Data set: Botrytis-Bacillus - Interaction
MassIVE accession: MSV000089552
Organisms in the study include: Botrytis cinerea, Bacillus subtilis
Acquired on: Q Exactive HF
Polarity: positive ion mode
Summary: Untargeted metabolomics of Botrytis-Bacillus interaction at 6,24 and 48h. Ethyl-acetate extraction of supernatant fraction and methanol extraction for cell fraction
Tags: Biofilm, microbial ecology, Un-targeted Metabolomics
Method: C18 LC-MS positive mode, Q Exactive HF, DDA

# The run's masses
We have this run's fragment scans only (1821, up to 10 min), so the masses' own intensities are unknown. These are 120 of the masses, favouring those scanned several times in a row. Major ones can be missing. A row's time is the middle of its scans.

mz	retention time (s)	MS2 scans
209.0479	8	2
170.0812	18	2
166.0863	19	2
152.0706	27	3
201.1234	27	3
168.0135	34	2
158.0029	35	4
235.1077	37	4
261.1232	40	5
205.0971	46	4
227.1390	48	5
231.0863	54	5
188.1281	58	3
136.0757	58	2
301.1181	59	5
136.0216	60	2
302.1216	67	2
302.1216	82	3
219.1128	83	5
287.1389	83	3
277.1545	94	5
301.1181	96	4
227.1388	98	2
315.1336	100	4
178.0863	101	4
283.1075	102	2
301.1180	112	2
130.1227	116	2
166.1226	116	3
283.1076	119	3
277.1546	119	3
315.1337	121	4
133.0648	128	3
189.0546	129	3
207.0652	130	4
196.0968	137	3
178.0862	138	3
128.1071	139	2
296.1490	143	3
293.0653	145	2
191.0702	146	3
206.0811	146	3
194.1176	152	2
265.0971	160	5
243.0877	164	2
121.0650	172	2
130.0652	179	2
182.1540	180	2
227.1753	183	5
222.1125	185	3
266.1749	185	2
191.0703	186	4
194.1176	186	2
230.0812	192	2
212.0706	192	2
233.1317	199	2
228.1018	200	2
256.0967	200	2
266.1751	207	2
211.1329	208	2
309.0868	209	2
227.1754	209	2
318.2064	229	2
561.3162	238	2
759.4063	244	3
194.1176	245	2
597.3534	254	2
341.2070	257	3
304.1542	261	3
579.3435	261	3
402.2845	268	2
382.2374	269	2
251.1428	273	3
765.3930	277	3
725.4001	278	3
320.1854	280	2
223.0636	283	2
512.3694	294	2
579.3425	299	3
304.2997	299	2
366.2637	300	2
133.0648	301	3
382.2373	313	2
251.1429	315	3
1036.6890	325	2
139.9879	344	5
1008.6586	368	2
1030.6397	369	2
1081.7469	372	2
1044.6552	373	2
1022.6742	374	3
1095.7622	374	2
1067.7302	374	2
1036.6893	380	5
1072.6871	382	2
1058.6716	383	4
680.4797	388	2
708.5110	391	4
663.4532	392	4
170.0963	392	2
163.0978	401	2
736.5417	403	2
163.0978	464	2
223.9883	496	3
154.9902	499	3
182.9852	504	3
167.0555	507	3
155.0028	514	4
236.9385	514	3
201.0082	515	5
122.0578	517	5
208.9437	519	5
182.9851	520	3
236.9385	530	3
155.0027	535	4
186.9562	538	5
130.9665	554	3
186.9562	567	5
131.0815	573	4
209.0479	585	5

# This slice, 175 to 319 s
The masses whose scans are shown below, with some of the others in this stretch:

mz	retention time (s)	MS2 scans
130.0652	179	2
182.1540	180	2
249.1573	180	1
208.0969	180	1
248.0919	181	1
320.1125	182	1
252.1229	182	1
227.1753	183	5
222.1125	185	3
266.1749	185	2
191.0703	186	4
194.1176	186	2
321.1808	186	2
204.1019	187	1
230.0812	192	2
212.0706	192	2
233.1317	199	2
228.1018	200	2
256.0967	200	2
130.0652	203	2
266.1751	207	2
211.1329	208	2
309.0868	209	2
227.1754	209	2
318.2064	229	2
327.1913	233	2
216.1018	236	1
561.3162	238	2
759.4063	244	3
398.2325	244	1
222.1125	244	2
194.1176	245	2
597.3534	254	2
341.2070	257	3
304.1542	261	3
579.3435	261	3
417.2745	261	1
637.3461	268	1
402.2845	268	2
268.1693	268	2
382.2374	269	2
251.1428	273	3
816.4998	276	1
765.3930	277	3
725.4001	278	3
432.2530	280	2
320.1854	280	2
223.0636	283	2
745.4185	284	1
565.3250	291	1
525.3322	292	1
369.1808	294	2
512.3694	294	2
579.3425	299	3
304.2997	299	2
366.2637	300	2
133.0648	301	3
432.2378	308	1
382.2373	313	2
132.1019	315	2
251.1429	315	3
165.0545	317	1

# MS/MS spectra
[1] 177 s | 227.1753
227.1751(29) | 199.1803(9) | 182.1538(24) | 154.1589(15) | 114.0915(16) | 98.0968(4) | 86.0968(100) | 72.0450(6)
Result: The ion is C12H23N2O2+. Likely class: Carboxylic acids and derivatives.
Peak assignments:
227.1751 C12H23N2O2+ precursor
199.1803 C11H23N2O+ (CO lost)
182.1538 C11H20NO+ (CH3NO lost)
154.1589 C10H20N+ (C2H3NO2 lost)
114.0915 C6H12NO+
86.0968 C5H12N+
72.0450 C3H6NO+

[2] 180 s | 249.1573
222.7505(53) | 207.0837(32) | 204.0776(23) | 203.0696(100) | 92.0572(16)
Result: The ion is C12H22N2NaO2+. Another ion of the same compound would help confirm this.

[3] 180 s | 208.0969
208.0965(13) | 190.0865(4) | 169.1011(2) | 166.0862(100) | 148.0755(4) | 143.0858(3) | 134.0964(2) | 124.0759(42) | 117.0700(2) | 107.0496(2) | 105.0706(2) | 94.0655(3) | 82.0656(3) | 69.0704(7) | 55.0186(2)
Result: Likely formula C11H13NO3 ([M+H]+, ion C11H14NO3+).
Peak assignments:
208.0965 C11H14NO3+ precursor
166.0862 C9H12NO2+ (C2H2O lost)
148.0755 C9H10NO+ (C2H4O2 lost)
124.0759 C7H10NO+ (C4H4O2 lost)
69.0704 C5H9+

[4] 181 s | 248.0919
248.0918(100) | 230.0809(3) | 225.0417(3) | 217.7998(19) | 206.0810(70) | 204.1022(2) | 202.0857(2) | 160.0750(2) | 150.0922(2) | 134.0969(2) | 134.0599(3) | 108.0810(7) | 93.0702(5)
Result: The ion is C13H14NO4+. Possibly formed in the source.
Peak assignments:
248.0918 C13H14NO4+ precursor
230.0809 C13H12NO3+ (H2O lost)
206.0810 C11H12NO3+ (C2H2O lost)
108.0810 C7H10N+
93.0702 C7H9+

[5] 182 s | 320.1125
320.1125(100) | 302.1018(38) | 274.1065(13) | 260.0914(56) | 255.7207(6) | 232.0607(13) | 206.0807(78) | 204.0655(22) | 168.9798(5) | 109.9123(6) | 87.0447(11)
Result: Likely formula C16H17NO6 ([M+H]+, ion C16H18NO6+).
Peak assignments:
320.1125 C16H18NO6+ precursor
302.1018 C16H16NO5+ (H2O lost)
260.0914 C14H14NO4+ (C2H4O2 lost)
232.0607 C12H10NO4+ (C4H8O2 lost)
206.0807 C11H12NO3+
204.0655 C11H10NO3+
87.0447 C4H7O2+

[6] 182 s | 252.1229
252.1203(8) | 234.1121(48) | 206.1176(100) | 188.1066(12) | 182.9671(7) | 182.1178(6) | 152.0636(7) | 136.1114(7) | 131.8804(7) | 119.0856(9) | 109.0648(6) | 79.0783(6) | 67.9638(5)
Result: Likely formula C13H17NO4 ([M+H]+, ion C13H18NO4+). Likely class: Carboxylic acids and derivatives.
Peak assignments:
234.1121 C13H16NO3+ (H2O lost)
206.1176 C12H16NO2+ (CH2O2 lost)
188.1066 C12H14NO+ (CH2O2 + H2O lost)
182.1178 C10H16NO2+ (C3H2O2 lost)
136.1114 C9H14N+
119.0856 C9H11+
109.0648 C7H9O+

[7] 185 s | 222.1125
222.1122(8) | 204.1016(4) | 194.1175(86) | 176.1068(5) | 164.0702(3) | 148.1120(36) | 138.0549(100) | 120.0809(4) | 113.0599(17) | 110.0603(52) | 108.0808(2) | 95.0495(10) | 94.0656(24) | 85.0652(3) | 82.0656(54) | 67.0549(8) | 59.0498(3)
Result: Likely formula C12H15NO3 ([M+H]+, ion C12H16NO3+).
Candidates for C12H15NO3 [M+H]+, with the chance of each:
CCC(C)C1C(=O)OCc2ccc(C=O)n21 0.31
Cc1ccc(C=O)n1C1C(=O)OC(C)C1C (in silico) 0.03
other 0.66
Peak assignments:
222.1122 C12H16NO3+ precursor
194.1175 C11H16NO2+ (CO lost)
176.1068 C11H14NO+ (CH2O2 lost)
148.1120 C10H14N+ (C2H2O3 lost)
138.0549 C7H8NO2+ (C5H8O lost)
113.0599 C6H9O2+
110.0603 C6H8NO+
95.0495 C6H7O+
94.0656 C6H8N+
82.0656 C5H8N+
67.0549 C5H7+

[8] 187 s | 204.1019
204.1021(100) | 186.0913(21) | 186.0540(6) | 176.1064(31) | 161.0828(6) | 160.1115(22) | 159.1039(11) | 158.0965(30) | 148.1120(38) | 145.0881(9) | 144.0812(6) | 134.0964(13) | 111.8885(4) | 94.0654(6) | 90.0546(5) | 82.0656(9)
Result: Appears at about the same time as scan 7, and the two masses fit one molecule, C12H15NO3, as [M+H]+ there and [M+H-H2O]+ here. So this ion is probably C12H14NO2+.
Peak assignments:
204.1021 C12H14NO2+ precursor
186.0913 C12H12NO+ (H2O lost)
176.1064 C11H14NO+ (CO lost)
161.0828 C10H11NO+•
160.1115 C11H14N+ (CO2 lost)
159.1039 C11H13N+•
158.0965 C11H12N+ (CH2O2 lost)
148.1120 C10H14N+ (C2O2 lost)
145.0881 C10H11N+•
144.0812 C10H10N+ (C2H4O2 lost)
134.0964 C9H12N+ (C3H2O2 lost)
94.0654 C6H8N+
90.0546 C3H8NO2+
82.0656 C5H8N+

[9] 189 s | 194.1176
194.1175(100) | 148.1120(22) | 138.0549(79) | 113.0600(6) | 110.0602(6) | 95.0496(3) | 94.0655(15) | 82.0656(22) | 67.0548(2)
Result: The ion is C11H16NO2+. Possibly formed in the source.
Peak assignments:
194.1175 C11H16NO2+ precursor
148.1120 C10H14N+ (CH2O2 lost)
138.0549 C7H8NO2+ (C4H8 lost)
113.0600 C6H9O2+ (C5H7N lost)
110.0602 C6H8NO+ (C5H8O lost)
94.0655 C6H8N+
82.0656 C5H8N+

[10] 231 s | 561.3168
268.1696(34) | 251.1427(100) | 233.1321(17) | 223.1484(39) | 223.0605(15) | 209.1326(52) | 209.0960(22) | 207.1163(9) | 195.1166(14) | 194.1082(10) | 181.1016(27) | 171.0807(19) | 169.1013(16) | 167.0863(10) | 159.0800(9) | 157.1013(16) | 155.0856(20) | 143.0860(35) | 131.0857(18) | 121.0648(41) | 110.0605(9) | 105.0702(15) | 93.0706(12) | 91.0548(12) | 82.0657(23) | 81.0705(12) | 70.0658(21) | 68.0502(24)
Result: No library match. Ranked ion formulas (unconfirmed): C30H45N2O8+ 0.48. Fragments with one fitting formula: 169.1013 C13H13+, 157.1013 C12H13+, 155.0856 C12H11+, 143.0860 C11H11+, 131.0857 C10H11+, 121.0648 C8H9O+, 110.0605 C6H8NO+, 105.0702 C8H9+, 91.0548 C7H7+, 82.0657 C5H8N+.

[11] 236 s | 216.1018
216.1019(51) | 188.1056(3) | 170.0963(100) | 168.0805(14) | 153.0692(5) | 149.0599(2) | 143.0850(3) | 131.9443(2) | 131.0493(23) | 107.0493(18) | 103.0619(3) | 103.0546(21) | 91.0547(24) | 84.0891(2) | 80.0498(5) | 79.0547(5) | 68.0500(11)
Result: Neutral formula C13H13NO2 ([M+H]+); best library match 3-phenyl-2-pyrrolylpropanoic acid, SMILES c1cccc(CC(C(=O)O)n2cccc2)c1. Belongs to Phenylpropanoids and polyketides > Phenylpropanoic acids.
Peak assignments:
216.1019 C13H14NO2+ precursor
170.0963 C12H12N+ (CH2O2 lost)
168.0805 C12H10N+ (CH4O2 lost)
153.0692 C12H9+ (CH5NO2 lost)
149.0599 C9H9O2+ (C4H5N lost)
143.0850 C11H11+ (C2H3NO2 lost)
131.0493 C9H7O+ (C4H7NO lost)
107.0493 C7H7O+
103.0546 C8H7+
91.0547 C7H7+ benzyl/tropylium
80.0498 C5H6N+
79.0547 C6H7+
68.0500 C4H6N+

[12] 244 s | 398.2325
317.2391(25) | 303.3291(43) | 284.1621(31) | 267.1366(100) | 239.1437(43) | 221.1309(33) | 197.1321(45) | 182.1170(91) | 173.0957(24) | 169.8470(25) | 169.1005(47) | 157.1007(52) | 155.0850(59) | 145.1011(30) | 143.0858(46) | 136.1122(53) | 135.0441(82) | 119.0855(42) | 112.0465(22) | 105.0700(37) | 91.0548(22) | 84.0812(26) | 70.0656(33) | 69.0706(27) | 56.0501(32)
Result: Best ion formula, uncertain: C24H32NO4+.
Peak assignments:
239.1437 C17H19O+
197.1321 C15H17+
182.1170 C10H16NO2+
173.0957 C12H13O+
169.1005 C13H13+
157.1007 C12H13+
155.0850 C12H11+
145.1011 C11H13+
143.0858 C11H11+
136.1122 C9H14N+
135.0441 C8H7O2+
119.0855 C9H11+
105.0700 C8H9+
91.0548 C7H7+
84.0812 C5H10N+
70.0656 C4H8N+
69.0706 C5H9+
56.0501 C3H6N+

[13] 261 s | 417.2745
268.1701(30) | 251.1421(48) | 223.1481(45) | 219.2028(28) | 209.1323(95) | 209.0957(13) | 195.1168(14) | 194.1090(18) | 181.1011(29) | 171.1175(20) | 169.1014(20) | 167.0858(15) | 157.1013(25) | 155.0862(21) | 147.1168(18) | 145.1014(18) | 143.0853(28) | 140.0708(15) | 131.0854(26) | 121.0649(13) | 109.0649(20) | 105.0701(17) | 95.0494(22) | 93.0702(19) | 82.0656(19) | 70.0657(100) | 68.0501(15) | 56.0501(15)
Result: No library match. No confident formula. Fragments with one fitting formula: 171.1175 C13H15+, 169.1014 C13H13+, 157.1013 C12H13+, 155.0862 C12H11+, 147.1168 C11H15+, 145.1014 C11H13+, 143.0853 C11H11+, 140.0708 C7H10NO2+, 131.0854 C10H11+, 121.0649 C8H9O+, 109.0649 C7H9O+, 105.0701 C8H9+, 95.0494 C6H7O+, 93.0702 C7H9+, 82.0656 C5H8N+, 70.0657 C4H8N+, 68.0501 C4H6N+. Often a marker: 70.0657 (proline immonium); isomers are possible.

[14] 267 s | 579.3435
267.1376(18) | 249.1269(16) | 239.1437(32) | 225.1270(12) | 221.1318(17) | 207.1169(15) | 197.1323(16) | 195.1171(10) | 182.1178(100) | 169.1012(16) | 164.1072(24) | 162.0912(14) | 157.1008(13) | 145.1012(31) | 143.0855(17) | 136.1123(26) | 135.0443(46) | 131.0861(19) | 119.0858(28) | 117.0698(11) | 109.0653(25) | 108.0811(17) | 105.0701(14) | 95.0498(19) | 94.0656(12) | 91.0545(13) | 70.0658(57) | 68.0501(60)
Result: Best ion formula, uncertain: C34H47N2O6+.
Peak assignments:
267.1376 C18H19O2+
249.1269 C18H17O+
239.1437 C17H19O+
225.1270 C16H17O+
207.1169 C16H15+
197.1323 C15H17+
195.1171 C15H15+
182.1178 C10H16NO2+
169.1012 C13H13+
164.1072 C10H14NO+
162.0912 C10H12NO+
157.1008 C12H13+
145.1012 C11H13+
143.0855 C11H11+
136.1123 C9H14N+
135.0443 C8H7O2+
131.0861 C10H11+
119.0858 C9H11+
117.0698 C9H9+
109.0653 C7H9O+
108.0811 C7H10N+
105.0701 C8H9+
95.0498 C6H7O+
94.0656 C6H8N+
91.0545 C7H7+
70.0658 C4H8N+
68.0501 C4H6N+

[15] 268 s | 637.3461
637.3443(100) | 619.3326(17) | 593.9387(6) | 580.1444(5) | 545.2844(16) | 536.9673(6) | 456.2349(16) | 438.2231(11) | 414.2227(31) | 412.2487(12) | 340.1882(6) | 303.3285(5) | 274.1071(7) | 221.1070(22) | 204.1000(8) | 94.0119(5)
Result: [2M+Na]+ of C17H25NO4; a weak lead is Tyr-C8:0, CCCCCCCC(=O)NC(Cc1ccc(O)cc1)C(=O)O or something close to it. Another ion of the same compound would help confirm this.
Peak assignments:
637.3443 C34H50N2NaO8+ precursor
545.2844 C27H42N2NaO8+ (C7H8 lost)
438.2231 C21H35NaO8+•
412.2487 C25H34NO4+
340.1882 C19H27NNaO3+
274.1071 C15H16NO4+
221.1070 C15H13N2+
204.1000 C10H15NNaO2+

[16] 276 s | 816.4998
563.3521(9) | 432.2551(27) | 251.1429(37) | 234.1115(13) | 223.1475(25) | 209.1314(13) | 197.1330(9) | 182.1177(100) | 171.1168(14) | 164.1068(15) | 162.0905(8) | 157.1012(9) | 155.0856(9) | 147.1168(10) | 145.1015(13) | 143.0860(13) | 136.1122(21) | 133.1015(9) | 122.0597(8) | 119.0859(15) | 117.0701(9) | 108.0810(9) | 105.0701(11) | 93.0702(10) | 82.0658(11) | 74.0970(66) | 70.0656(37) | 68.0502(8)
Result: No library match. No confident formula. Fragments with one fitting formula: 171.1168 C13H15+, 164.1068 C10H14NO+, 157.1012 C12H13+, 155.0856 C12H11+, 147.1168 C11H15+, 145.1015 C11H13+, 143.0860 C11H11+, 136.1122 C9H14N+, 133.1015 C10H13+, 119.0859 C9H11+, 117.0701 C9H9+, 108.0810 C7H10N+, 105.0701 C8H9+, 93.0702 C7H9+, 82.0658 C5H8N+, 74.0970 C4H12N+, 70.0656 C4H8N+. Often a marker: 70.0656 (proline immonium); isomers are possible.

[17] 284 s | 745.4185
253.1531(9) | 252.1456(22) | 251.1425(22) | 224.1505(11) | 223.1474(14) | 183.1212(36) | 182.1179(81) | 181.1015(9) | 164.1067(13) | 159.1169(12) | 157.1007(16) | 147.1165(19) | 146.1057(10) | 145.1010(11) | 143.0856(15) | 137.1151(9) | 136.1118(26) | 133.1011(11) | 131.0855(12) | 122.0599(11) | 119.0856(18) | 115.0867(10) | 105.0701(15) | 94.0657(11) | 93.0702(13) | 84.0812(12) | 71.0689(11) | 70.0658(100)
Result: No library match. No confident formula. Fragments with one fitting formula: 159.1169 C12H15+, 145.1010 C11H13+, 143.0856 C11H11+, 136.1118 C9H14N+, 133.1011 C10H13+, 131.0855 C10H11+, 122.0599 C7H8NO+, 119.0856 C9H11+, 115.0867 C5H11N2O+, 105.0701 C8H9+, 94.0657 C6H8N+, 93.0702 C7H9+, 84.0812 C5H10N+, 70.0658 C4H8N+. Often a marker: 70.0658 (proline immonium); isomers are possible.

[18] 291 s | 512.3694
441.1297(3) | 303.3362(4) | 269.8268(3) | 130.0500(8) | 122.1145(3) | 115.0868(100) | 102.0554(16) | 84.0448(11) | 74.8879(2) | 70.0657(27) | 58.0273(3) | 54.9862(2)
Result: Likely formula C27H49N3O6 ([M+H]+, ion C27H50N3O6+). Likely class: Carboxylic acids and derivatives.
Candidates for C27H49N3O6 [M+H]+, with the chance of each:
CCCCCCCCCCCCCCC(O)CC(=O)NC(CCC(=O)O)C(=O)N1CCCC1C(N)=O (in silico) 0.06
CCCCCCCCCCCCCCC(O)CC(=O)NC(CCC(=O)O)C(=O)NC1CCCNC1=O (in silico) 0.04
other 0.90
Peak assignments:
130.0500 C5H8NO3+
115.0868 C5H11N2O+
102.0554 C4H8NO2+
84.0448 C4H6NO+
70.0657 C4H8N+

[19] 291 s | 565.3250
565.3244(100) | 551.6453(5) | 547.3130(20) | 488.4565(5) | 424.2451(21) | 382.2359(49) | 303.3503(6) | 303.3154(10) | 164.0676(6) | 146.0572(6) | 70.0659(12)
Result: Best ion formula, uncertain: C31H46N2NaO6+.
Peak assignments:
565.3244 C31H46N2NaO6+ precursor
424.2451 C24H35NNaO4+
382.2359 C22H33NNaO3+
164.0676 C7H11NNaO2+
146.0572 C7H9NNaO+
70.0659 C4H8N+

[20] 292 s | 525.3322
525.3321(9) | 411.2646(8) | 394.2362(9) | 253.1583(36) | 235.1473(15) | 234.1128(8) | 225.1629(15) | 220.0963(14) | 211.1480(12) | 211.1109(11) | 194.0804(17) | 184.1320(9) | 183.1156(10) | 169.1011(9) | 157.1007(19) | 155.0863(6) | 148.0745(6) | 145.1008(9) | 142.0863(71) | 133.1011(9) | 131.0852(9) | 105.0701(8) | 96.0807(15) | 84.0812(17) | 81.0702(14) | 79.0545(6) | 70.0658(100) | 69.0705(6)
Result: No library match. No confident formula. Fragments with one fitting formula: 169.1011 C13H13+, 142.0863 C7H12NO2+, 133.1011 C10H13+, 131.0852 C10H11+, 105.0701 C8H9+, 96.0807 C6H10N+, 84.0812 C5H10N+, 81.0702 C6H9+, 79.0545 C6H7+, 69.0705 C5H9+. Often a marker: 84.0812 (lysine or pipecolate immonium); isomers are possible.

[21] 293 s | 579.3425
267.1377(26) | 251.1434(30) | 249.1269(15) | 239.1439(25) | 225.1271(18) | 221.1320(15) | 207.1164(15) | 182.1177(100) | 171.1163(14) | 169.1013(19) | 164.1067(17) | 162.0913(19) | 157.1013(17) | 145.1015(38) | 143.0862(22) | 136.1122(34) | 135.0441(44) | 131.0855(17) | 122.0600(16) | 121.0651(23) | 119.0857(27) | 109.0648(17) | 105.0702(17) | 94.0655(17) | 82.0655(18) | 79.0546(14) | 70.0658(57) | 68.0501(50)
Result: Best ion formula, uncertain: C34H47N2O6+.
Peak assignments:
267.1377 C18H19O2+
251.1434 C18H19O+
249.1269 C18H17O+
239.1439 C17H19O+
225.1271 C16H17O+
221.1320 C17H17+
207.1164 C16H15+
182.1177 C10H16NO2+
171.1163 C13H15+
169.1013 C13H13+
164.1067 C10H14NO+
162.0913 C10H12NO+
157.1013 C12H13+
145.1015 C11H13+
143.0862 C11H11+
136.1122 C9H14N+
135.0441 C8H7O2+
131.0855 C10H11+
122.0600 C7H8NO+
121.0651 C8H9O+
119.0857 C9H11+
109.0648 C7H9O+
105.0702 C8H9+
94.0655 C6H8N+
82.0655 C5H8N+
79.0546 C6H7+
70.0658 C4H8N+
68.0501 C4H6N+

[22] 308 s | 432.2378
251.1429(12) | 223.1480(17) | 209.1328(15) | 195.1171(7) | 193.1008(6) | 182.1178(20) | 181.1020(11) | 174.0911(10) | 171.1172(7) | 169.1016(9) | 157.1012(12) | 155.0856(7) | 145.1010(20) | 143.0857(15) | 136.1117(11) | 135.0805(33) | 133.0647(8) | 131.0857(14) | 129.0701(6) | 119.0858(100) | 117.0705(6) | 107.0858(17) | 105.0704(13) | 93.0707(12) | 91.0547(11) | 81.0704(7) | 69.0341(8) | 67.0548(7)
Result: Best ion formula, uncertain: C24H34NO6+.
Peak assignments:
251.1429 C18H19O+
223.1480 C17H19+
209.1328 C16H17+
195.1171 C15H15+
193.1008 C15H13+
182.1178 C10H16NO2+
181.1020 C14H13+
174.0911 C11H12NO+
171.1172 C13H15+
169.1016 C13H13+
157.1012 C12H13+
155.0856 C12H11+
145.1010 C11H13+
143.0857 C11H11+
136.1117 C9H14N+
135.0805 C9H11O+
133.0647 C9H9O+
131.0857 C10H11+
129.0701 C10H9+
119.0858 C9H11+
117.0705 C9H9+
107.0858 C8H11+
105.0704 C8H9+
93.0707 C7H9+
91.0547 C7H7+
81.0704 C6H9+
69.0341 C4H5O+
67.0548 C5H7+

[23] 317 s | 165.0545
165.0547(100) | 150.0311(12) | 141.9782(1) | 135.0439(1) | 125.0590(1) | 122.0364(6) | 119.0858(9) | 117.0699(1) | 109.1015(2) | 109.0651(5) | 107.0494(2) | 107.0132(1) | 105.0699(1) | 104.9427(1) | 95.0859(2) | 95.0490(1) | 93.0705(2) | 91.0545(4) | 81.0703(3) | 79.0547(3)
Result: The ion is C9H9O3+. Likely class: Benzene and substituted derivatives. A better scan would help confirm this.
Peak assignments:
165.0547 C9H9O3+ precursor
150.0311 C8H6O3+•
135.0439 C8H7O2+ (CH2O lost)
122.0364 C7H6O2+•
109.0651 C7H9O+ (C2O2 lost)
107.0494 C7H7O+ (C2H2O2 lost)
95.0490 C6H7O+ (C3H2O2 lost)
93.0705 C7H9+ (C2O3 lost)
91.0545 C7H7+ (C2H2O3 lost)
81.0703 C6H9+ (C3O3 lost)
79.0547 C6H7+ (C3H2O3 lost)

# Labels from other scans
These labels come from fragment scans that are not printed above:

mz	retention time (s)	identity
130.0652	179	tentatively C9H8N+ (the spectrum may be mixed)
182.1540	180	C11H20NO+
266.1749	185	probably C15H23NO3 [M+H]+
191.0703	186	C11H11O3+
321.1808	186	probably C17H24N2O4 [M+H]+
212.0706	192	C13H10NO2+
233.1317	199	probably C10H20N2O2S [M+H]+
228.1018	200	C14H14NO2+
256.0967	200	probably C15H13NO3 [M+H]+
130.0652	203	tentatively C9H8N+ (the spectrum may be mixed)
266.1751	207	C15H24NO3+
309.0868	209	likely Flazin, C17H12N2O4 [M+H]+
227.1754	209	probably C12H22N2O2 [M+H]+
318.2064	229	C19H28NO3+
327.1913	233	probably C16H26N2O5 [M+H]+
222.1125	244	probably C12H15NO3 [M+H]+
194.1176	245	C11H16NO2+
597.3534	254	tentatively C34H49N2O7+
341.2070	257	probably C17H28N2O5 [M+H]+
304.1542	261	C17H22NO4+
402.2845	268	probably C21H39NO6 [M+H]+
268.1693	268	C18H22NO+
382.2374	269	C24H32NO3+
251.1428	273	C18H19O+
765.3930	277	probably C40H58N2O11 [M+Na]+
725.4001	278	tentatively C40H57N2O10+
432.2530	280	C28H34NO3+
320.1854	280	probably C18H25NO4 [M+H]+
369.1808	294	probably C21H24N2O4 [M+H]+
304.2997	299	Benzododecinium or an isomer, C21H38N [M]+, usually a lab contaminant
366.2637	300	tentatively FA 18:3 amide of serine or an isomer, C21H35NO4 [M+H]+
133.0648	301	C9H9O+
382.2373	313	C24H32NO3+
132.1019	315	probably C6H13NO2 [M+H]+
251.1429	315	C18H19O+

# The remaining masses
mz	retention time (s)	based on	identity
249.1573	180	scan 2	probably C12H22N2NaO2+
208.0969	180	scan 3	probably C11H13NO3 [M+H]+
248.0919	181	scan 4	probably C13H14NO4+
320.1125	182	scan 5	probably C16H17NO6 [M+H]+
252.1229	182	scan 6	probably C13H17NO4 [M+H]+
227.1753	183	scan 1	C12H23N2O2+
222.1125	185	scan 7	probably C12H15NO3 [M+H]+
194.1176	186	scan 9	C11H16NO2+
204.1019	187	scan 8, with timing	probably [M+H-H2O]+ of the molecule that gives 222.1125 (C12H15NO3)
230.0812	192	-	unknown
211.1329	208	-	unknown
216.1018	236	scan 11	putatively 3-phenyl-2-pyrrolylpropanoic acid, C13H13NO2 [M+H]+
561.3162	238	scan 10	unknown
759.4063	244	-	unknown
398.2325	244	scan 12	tentatively C24H32NO4+
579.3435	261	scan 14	tentatively C34H47N2O6+
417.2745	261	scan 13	unknown
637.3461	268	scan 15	tentatively Tyr-C8:0 or an isomer, C17H25NO4 [2M+Na]+
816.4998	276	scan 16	unknown
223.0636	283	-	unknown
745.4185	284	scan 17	unknown
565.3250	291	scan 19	tentatively C31H46N2NaO6+
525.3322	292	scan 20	unknown
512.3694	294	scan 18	probably C27H49N3O6 [M+H]+
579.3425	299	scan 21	tentatively C34H47N2O6+
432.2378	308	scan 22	tentatively C24H34NO6+
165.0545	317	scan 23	probably C9H9O3+

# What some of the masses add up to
- At 185 s, 2 masses probably come from one molecule, C12H15NO3: 222.1125 [M+H]+ and 204.1019 [M+H-H2O]+.